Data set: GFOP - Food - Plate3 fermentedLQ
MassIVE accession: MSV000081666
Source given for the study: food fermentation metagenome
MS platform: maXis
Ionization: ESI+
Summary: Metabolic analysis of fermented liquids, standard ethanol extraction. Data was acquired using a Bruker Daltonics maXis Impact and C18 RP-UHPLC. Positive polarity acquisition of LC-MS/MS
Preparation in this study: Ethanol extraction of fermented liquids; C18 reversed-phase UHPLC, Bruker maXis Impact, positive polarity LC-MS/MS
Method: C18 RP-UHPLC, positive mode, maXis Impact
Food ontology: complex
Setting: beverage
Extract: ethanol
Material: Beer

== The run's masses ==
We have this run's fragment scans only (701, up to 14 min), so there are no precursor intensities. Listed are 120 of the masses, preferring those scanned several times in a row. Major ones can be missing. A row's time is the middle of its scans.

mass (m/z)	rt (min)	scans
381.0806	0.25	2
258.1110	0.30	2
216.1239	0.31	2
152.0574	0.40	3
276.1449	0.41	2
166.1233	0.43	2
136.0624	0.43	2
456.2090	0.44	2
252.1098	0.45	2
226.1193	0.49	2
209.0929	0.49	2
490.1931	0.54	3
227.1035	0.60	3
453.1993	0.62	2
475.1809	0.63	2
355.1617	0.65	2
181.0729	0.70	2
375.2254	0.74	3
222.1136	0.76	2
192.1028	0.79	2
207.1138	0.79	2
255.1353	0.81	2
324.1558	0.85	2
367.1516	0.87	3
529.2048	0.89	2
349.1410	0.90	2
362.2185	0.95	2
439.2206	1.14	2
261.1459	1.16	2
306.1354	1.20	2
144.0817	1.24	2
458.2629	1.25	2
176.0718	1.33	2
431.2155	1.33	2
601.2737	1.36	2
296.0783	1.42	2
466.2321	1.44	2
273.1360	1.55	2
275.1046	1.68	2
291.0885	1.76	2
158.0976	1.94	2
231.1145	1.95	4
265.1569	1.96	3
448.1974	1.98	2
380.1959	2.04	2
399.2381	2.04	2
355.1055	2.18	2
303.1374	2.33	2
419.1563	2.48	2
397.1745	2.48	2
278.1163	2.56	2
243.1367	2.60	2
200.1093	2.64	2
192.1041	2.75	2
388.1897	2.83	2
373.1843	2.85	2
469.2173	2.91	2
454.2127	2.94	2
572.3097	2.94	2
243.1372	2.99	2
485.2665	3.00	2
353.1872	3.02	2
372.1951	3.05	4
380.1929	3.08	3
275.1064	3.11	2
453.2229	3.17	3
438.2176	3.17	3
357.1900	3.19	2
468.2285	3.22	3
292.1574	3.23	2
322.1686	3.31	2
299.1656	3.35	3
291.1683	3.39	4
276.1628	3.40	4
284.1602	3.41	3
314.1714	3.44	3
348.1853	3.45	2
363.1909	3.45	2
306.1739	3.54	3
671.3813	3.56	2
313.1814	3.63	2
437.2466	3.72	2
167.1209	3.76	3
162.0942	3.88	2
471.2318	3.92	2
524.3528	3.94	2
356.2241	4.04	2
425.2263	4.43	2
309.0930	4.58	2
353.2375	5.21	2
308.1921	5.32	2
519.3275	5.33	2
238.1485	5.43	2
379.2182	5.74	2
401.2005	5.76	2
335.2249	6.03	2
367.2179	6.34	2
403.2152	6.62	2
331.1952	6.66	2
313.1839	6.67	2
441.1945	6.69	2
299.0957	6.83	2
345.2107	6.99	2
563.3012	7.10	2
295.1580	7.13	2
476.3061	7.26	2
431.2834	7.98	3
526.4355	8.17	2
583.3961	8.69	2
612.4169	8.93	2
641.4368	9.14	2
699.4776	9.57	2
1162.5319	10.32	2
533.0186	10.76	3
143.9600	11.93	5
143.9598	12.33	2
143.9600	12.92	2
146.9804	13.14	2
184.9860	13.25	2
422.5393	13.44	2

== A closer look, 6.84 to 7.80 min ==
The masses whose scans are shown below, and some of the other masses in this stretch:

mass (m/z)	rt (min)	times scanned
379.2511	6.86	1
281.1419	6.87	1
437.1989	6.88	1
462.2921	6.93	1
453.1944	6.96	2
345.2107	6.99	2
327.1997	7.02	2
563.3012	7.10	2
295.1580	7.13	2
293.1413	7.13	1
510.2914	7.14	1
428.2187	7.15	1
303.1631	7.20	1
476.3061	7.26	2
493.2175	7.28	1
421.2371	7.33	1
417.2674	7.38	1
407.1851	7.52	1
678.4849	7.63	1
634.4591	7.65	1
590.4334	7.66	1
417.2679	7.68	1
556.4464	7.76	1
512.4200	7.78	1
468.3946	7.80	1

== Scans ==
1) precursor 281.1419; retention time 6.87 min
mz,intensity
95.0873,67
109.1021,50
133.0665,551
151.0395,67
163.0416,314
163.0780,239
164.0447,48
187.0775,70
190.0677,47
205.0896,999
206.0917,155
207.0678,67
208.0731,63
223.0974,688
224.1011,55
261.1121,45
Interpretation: Ion formula probably C15H21O5+. Estimated probability 0.73.
Peak assignments: 223.0974 C12H15O4+ (C3H6O lost) | 207.0678 C11H11O4+ (C4H10O lost) | 187.0775 C12H11O2+ | 163.0780 C10H11O2+ | 163.0416 C9H7O3+ | 151.0395 C8H7O3+ | 133.0665 C9H9O+ | 109.1021 C8H13+ | 95.0873 C7H11+

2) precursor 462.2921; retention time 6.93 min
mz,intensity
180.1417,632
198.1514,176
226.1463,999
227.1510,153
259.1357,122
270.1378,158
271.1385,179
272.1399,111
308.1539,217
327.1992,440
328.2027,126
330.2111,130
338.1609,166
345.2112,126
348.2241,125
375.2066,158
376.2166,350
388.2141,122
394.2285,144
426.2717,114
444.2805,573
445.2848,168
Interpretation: Losses from the precursor: H2O to 444.2805, 2 H2O to 426.2717, C5H8 to 394.2285. Formula: undetermined. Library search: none.

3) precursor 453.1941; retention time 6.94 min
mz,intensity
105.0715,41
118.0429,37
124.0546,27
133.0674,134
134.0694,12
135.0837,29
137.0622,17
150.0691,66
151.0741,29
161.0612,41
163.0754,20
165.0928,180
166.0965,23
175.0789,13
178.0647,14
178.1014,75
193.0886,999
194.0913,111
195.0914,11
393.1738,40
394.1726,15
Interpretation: Tentatively C=CCc1cc(OC)c(OC(C)C(OC(C)=O)c2ccc(OC)c(OC)c2)c(OC)c1 (C24H30O7, [M+Na]+). Estimated probability 0.54. Likely class: Benzene and substituted derivatives.
Peak assignments: 193.0886 C11H13O3+ | 165.0928 C10H13O2+ | 161.0612 C10H9O2+ | 105.0715 C8H9+
Ranked candidates for C24H30O7 [M+Na]+: C=CCc1cc(OC)c(OC(C)C(OC(C)=O)c2ccc(OC)c(OC)c2)c(OC)c1 (0.54) | C=CCc1ccc(OC)c(OC(C)C(OC(C)=O)c2ccc(OC)c(OC)c2)c1OC (0.10) | none of these (0.36)

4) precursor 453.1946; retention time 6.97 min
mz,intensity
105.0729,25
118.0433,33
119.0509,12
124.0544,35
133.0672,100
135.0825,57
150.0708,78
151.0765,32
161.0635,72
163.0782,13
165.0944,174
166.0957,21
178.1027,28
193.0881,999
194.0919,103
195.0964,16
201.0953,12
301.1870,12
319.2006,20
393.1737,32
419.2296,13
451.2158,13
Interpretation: Tentatively C=CCc1cc(OC)c(OC(C)C(OC(C)=O)c2ccc(OC)c(OC)c2)c(OC)c1 (C24H30O7, [M+Na]+). Estimated probability 0.54.
Peak assignments: 193.0881 C11H13O3+ | 135.0825 C9H11O+ | 133.0672 C9H9O+
Ranked candidates for C24H30O7 [M+Na]+: C=CCc1cc(OC)c(OC(C)C(OC(C)=O)c2ccc(OC)c(OC)c2)c(OC)c1 (0.54) | C=CCc1ccc(OC)c(OC(C)C(OC(C)=O)c2ccc(OC)c(OC)c2)c1OC (0.10) | none of these (0.36)

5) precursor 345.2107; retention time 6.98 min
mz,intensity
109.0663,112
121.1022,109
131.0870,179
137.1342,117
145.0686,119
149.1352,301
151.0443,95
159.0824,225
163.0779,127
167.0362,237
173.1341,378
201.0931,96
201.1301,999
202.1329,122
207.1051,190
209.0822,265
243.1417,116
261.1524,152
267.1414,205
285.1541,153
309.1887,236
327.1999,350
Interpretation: Likely formula C21H28O4 ([M+H]+, ion C21H29O4+). Estimated probability 0.78.
Peak assignments: 327.1999 C21H27O3+ (H2O lost) | 309.1887 C21H25O2+ (2 H2O lost) | 267.1414 C18H19O2+ | 261.1524 C16H21O3+ (C5H8O lost) | 243.1417 C16H19O2+ | 209.0822 C11H13O4+ | 201.1301 C14H17O+ | 201.0931 C13H13O2+ | 173.1341 C13H17+ | 167.0362 C8H7O4+ | 163.0779 C10H11O2+ | 159.0824 C11H11O+ | 137.1342 C10H17+ | 131.0870 C10H11+ | 121.1022 C9H13+ | 109.0663 C7H9O+

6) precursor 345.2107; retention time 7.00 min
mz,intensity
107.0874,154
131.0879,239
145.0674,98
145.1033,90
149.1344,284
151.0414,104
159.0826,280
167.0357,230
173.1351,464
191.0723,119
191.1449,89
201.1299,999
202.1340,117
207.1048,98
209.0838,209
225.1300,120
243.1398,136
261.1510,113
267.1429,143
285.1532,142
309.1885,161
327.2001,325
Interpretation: Likely formula C21H28O4 ([M+H]+, ion C21H29O4+). Estimated probability 0.80.
Peak assignments: 327.2001 C21H27O3+ (H2O lost) | 309.1885 C21H25O2+ (2 H2O lost) | 285.1532 C18H21O3+ (C3H8O lost) | 261.1510 C16H21O3+ (C5H8O lost) | 243.1398 C16H19O2+ | 225.1300 C16H17O+ | 209.0838 C11H13O4+ | 207.1048 C12H15O3+ | 201.1299 C14H17O+ | 191.1449 C13H19O+ | 191.0723 C11H11O3+ | 173.1351 C13H17+ | 167.0357 C8H7O4+ | 159.0826 C11H11O+ | 151.0414 C8H7O3+ | 149.1344 C11H17+ | 145.1033 C11H13+ | 131.0879 C10H11+ | 107.0874 C8H11+

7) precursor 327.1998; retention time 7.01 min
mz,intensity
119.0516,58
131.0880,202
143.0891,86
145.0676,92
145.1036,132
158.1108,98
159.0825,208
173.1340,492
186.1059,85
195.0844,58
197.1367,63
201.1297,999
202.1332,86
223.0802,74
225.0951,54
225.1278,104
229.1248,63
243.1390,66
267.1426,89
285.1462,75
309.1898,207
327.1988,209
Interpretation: Elutes with scan 5, and together they fit one molecule, C21H28O4, as [M+H]+ there and [M+H-H2O]+ here. So this ion is probably C21H27O3+.
Peak assignments: 327.1988 precursor | 309.1898 C21H25O2+ (H2O lost) | 243.1390 C16H19O2+ (C5H8O lost) | 229.1248 C15H17O2+ (C6H10O lost) | 225.1278 C16H17O+ | 201.1297 C14H17O+ | 173.1340 C13H17+ | 159.0825 C11H11O+ | 145.1036 C11H13+ | 131.0880 C10H11+

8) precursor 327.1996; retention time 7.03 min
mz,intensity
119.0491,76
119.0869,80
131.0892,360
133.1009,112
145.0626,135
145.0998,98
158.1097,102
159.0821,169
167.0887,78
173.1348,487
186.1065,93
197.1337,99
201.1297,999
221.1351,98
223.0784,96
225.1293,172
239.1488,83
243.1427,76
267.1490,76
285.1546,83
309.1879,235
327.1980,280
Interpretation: Elutes with scan 5, and together they fit one molecule, C21H28O4, as [M+H]+ there and [M+H-H2O]+ here. That would make the ion C21H27O3+.
Peak assignments: 327.1980 precursor | 309.1879 C21H25O2+ (H2O lost) | 225.1293 C16H17O+ | 221.1351 C17H17+ | 201.1297 C14H17O+ | 197.1337 C15H17+ | 173.1348 C13H17+ | 159.0821 C11H11O+ | 133.1009 C10H13+ | 119.0869 C9H11+ | 119.0491 C8H7O+

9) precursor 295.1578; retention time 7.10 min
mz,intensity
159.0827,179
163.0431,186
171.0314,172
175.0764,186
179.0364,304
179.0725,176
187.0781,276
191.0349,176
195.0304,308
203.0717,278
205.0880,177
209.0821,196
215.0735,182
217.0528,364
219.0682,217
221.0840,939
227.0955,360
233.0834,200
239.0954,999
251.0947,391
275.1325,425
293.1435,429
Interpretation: Losses from the precursor: C4H8 to 239.0954, C5H8 to 227.0955. Candidate ion formulas, none certain: C17H19N4O+ 0.43. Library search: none.

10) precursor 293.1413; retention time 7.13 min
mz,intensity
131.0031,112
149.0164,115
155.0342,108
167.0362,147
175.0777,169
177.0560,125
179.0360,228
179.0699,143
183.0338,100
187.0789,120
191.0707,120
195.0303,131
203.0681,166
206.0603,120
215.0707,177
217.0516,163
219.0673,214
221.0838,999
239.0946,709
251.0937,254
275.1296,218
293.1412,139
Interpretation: Ion formula probably C16H21O5+. Estimated probability 0.57.
Peak assignments: 293.1412 precursor | 275.1296 C16H19O4+ (H2O lost) | 251.0937 C13H15O5+ (C3H6 lost) | 239.0946 C12H15O5+ (C4H6 lost) | 221.0838 C12H13O4+ (C4H8O lost) | 219.0673 C12H11O4+ (C4H10O lost) | 215.0707 C13H11O3+ | 195.0303 C9H7O5+ (C7H14 lost) | 191.0707 C11H11O3+ | 179.0699 C10H11O3+ | 179.0360 C9H7O4+ | 177.0560 C10H9O3+ | 175.0777 C11H11O2+ | 167.0362 C8H7O4+ | 155.0342 C7H7O4+

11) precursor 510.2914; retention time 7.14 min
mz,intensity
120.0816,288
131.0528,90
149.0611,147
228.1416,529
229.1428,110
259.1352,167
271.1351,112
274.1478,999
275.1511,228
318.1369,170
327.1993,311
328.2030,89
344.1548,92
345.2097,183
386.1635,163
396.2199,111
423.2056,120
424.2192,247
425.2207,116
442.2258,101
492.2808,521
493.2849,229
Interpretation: Ion formula probably C30H40NO6+. Estimated probability 0.90.
Peak assignments: 492.2808 C30H38NO5+ (H2O lost) | 442.2258 C25H32NO6+ (C5H8 lost) | 396.2199 C24H30NO4+ | 386.1635 C21H24NO6+ | 345.2097 C21H29O4+ | 344.1548 C19H22NO5+ | 327.1993 C21H27O3+ | 318.1369 C17H20NO5+ | 274.1478 C16H20NO3+ | 271.1351 C17H19O3+ | 259.1352 C16H19O3+ | 228.1416 C15H18NO+ | 149.0611 C9H9O2+ | 120.0816 C8H10N+

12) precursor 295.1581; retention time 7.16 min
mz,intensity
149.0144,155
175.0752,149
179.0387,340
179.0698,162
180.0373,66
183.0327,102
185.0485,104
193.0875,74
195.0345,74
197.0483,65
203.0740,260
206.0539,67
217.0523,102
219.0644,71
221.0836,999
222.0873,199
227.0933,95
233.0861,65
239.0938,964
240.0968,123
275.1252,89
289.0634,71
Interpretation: Losses from the precursor: C4H8 to 239.0938. Candidate ion formulas, none certain: C17H19N4O+ 0.30. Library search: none.

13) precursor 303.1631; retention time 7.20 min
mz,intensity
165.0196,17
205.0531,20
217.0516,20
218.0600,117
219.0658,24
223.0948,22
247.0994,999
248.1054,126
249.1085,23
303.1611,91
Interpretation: Likely formula C18H22O4 ([M+H]+, ion C18H23O4+). Estimated probability 0.97.
Peak assignments: 303.1611 precursor | 247.0994 C14H15O4+ (C4H8 lost)
Ranked candidates for C18H22O4 [M+H]+: CCC(C)c1cc(=O)c2c(O)cc(O)c(CC=C(C)C)c2o1 (0.21) | terbucromil, CC(C)(C)c1cc(C(C)(C)C)c2oc(C(=O)O)cc(=O)c2c1 (0.04) | none of these (0.75)

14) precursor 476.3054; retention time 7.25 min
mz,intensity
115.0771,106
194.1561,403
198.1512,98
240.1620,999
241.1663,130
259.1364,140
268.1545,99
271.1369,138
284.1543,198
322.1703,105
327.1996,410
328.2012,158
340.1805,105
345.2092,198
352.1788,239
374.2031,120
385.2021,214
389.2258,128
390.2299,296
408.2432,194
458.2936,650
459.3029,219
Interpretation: Likely formula C27H41NO6 ([M+H]+, ion C27H42NO6+). Estimated probability 0.79.
Peak assignments: 458.2936 C27H40NO5+ (H2O lost) | 408.2432 C22H34NO6+ (C5H8 lost) | 390.2299 C22H32NO5+ (C5H10O lost) | 352.1788 C18H26NO6+ | 345.2092 C21H29O4+ | 340.1805 C17H26NO6+ | 327.1996 C21H27O3+ | 322.1703 C17H24NO5+ | 271.1369 C17H19O3+ | 268.1545 C14H22NO4+ | 259.1364 C16H19O3+ | 240.1620 C13H22NO3+ | 198.1512 C11H20NO2+ | 194.1561 C12H20NO+ | 115.0771 C6H11O2+

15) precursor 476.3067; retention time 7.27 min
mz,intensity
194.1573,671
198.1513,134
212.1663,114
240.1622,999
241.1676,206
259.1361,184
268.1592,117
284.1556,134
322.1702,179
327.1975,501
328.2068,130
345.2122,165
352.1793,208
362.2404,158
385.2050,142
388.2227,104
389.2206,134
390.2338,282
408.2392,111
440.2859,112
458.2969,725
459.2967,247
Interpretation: Likely formula C27H41NO6 ([M+H]+, ion C27H42NO6+). Estimated probability 0.79.
Peak assignments: 458.2969 C27H40NO5+ (H2O lost) | 440.2859 C27H38NO4+ (2 H2O lost) | 408.2392 C22H34NO6+ (C5H8 lost) | 390.2338 C22H32NO5+ (C5H10O lost) | 352.1793 C18H26NO6+ | 328.2068 C24H26N+ | 327.1975 C21H27O3+ | 322.1702 C17H24NO5+ | 259.1361 C16H19O3+ | 240.1622 C13H22NO3+ | 212.1663 C12H22NO2+ | 198.1513 C11H20NO2+

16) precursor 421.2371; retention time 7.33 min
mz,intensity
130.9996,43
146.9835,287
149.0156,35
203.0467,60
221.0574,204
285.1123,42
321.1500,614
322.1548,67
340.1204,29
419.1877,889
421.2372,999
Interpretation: The ion is C18H39NaO7P+. A better scan would help confirm this.

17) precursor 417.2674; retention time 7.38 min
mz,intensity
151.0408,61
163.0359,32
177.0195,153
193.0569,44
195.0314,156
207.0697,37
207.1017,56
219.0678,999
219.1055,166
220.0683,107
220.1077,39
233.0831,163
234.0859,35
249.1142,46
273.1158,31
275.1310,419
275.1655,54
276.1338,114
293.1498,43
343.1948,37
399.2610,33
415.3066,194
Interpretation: Likely formula C25H36O5 ([M+H]+, ion C25H37O5+). Estimated probability 0.84.
Peak assignments: 275.1655 C17H23O3+ | 275.1310 C16H19O4+ | 249.1142 C14H17O4+ | 233.0831 C13H13O4+ | 219.0678 C12H11O4+ | 207.1017 C12H15O3+ | 195.0314 C9H7O5+ | 177.0195 C9H5O4+ | 151.0408 C8H7O3+

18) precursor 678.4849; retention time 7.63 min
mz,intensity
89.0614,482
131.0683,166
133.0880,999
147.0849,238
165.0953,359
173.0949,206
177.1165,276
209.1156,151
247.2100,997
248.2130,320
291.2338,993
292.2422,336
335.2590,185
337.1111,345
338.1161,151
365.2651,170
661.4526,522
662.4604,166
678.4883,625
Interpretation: Ion formula probably C35H68NO11+. Estimated probability 0.78.
Peak assignments: 678.4883 precursor | 661.4526 C35H65O11+ (NH3 lost) | 335.2590 C21H35O3+ | 291.2338 C19H31O2+ | 133.0880 C6H13O3+ | 89.0614 C4H9O2+

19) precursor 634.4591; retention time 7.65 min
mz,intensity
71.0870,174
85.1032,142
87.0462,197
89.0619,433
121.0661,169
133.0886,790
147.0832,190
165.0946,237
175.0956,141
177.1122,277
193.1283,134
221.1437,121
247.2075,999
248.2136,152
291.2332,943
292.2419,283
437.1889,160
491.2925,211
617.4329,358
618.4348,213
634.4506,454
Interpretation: The ion is C33H64NO10+. Estimated probability 1.00. Likely class: Phenol ethers.
Peak assignments: 634.4506 precursor | 617.4329 C33H61O10+ (NH3 lost) | 491.2925 C24H43O10+ | 291.2332 C19H31O2+ | 247.2075 C17H27O+ | 177.1122 C8H17O4+ | 121.0661 C8H9O+ | 89.0619 C4H9O2+ | 85.1032 C6H13+ | 71.0870 C5H11+

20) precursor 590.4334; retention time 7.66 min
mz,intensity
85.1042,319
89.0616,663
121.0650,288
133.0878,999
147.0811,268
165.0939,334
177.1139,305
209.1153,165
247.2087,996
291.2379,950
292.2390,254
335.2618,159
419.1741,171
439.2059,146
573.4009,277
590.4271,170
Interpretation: [M+NH4]+ of C31H56O9; a weak lead is CCCCCCCCCc1ccc(OCCOCCOCCOCCOCCOCCOCCOCCO)cc1 or something close to it. Estimated probability 0.52.
Peak assignments: 590.4271 precursor | 573.4009 C31H57O9+ (NH3 lost) | 247.2087 C17H27O+ | 147.0811 C10H11O+ | 121.0650 C8H9O+
Ranked candidates for C31H56O9 [M+NH4]+: CCCCCCCCCc1ccc(OCCOCCOCCOCCOCCOCCOCCOCCO)cc1 (0.30) | CCCCCCC(C)(C)c1ccc(OCCOCCOCCOCCOCCOCCOCCOCCO)cc1 (0.20) | none of these (0.50)

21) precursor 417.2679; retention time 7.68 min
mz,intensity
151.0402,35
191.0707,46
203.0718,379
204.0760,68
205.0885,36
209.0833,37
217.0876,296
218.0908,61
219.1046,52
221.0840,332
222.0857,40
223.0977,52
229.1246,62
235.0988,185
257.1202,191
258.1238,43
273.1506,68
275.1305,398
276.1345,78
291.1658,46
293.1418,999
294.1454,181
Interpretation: Tentatively Colupox a, CC(C)=CCC1(CC=C(C)C)C(=O)C(C(=O)C(C)C)=C2OC(C(C)(C)O)CC2=C1O (C25H36O5, [M+H]+). Estimated probability 0.54.
Peak assignments: 293.1418 C16H21O5+ | 275.1305 C16H19O4+ | 273.1506 C17H21O3+ | 257.1202 C16H17O3+ | 235.0988 C13H15O4+ | 229.1246 C15H17O2+ | 223.0977 C12H15O4+ | 221.0840 C12H13O4+ | 219.1046 C13H15O3+ | 217.0876 C13H13O3+ | 203.0718 C12H11O3+ | 191.0707 C11H11O3+
Ranked candidates for C25H36O5 [M+H]+: Colupox a, CC(C)=CCC1(CC=C(C)C)C(=O)C(C(=O)C(C)C)=C2OC(C(C)(C)O)CC2=C1O (0.54) | CC(C)=CCC1=C2OC(C(C)(C)O)CC2(CC=C(C)C)C(=O)C(C(=O)C(C)C)=C1O (0.07) | Colupox b, CC(C)=CCC12CC(C(C)C)OC1=C(CC1OC1(C)C)C(O)=C(C(=O)C(C)C)C2=O (0.03) | none of these (0.36)

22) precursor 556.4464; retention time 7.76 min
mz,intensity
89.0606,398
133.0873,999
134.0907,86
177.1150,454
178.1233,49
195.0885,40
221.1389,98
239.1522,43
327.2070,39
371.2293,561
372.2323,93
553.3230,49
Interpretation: [M+NH4]+ of C28H58O9; probably Octaethylene glycol monododecyl ether, CCCCCCCCCCCCOCCOCCOCCOCCOCCOCCOCCOCCO or a near isomer. Estimated probability 0.74. Likely class: Organooxygen compounds.
Peak assignments: 371.2293 C16H35O9+ | 239.1522 C10H23O6+ | 221.1389 C10H21O5+ | 178.1233 C11H16NO+ | 177.1150 C8H17O4+ | 133.0873 C6H13O3+ | 89.0606 C4H9O2+

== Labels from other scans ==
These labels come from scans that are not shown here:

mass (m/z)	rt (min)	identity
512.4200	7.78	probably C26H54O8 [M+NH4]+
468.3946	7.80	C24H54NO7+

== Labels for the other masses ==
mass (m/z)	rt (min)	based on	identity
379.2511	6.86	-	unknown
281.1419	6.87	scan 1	tentatively C15H21O5+
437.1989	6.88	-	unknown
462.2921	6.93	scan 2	unknown
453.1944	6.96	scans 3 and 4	tentatively C=CCc1cc(OC)c(OC(C)C(OC(C)=O)c2ccc(OC)c(OC)c2)c(OC)c1, C24H30O7 [M+Na]+
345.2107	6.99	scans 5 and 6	probably C21H28O4 [M+H]+
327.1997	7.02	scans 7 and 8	probably C21H26O3 [M+H]+
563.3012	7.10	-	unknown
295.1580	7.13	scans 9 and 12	unknown
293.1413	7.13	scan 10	tentatively C16H21O5+
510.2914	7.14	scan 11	tentatively C30H40NO6+
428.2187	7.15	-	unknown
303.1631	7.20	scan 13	probably C18H22O4 [M+H]+
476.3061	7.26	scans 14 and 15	probably C27H41NO6 [M+H]+
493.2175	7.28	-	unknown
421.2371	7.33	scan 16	probably C18H39NaO7P+
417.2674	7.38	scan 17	probably C25H36O5 [M+H]+
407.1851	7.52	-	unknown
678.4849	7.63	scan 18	tentatively C35H68NO11+
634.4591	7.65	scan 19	C33H64NO10+
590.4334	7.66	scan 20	tentatively CCCCCCCCCc1ccc(OCCOCCOCCOCCOCCOCCOCCOCCO)cc1 or an isomer, C31H56O9 [M+NH4]+, usually a lab contaminant
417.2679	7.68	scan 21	tentatively Colupox a, C25H36O5 [M+H]+
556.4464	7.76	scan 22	likely Octaethylene glycol monododecyl ether or an isomer, C28H58O9 [M+NH4]+, usually a lab contaminant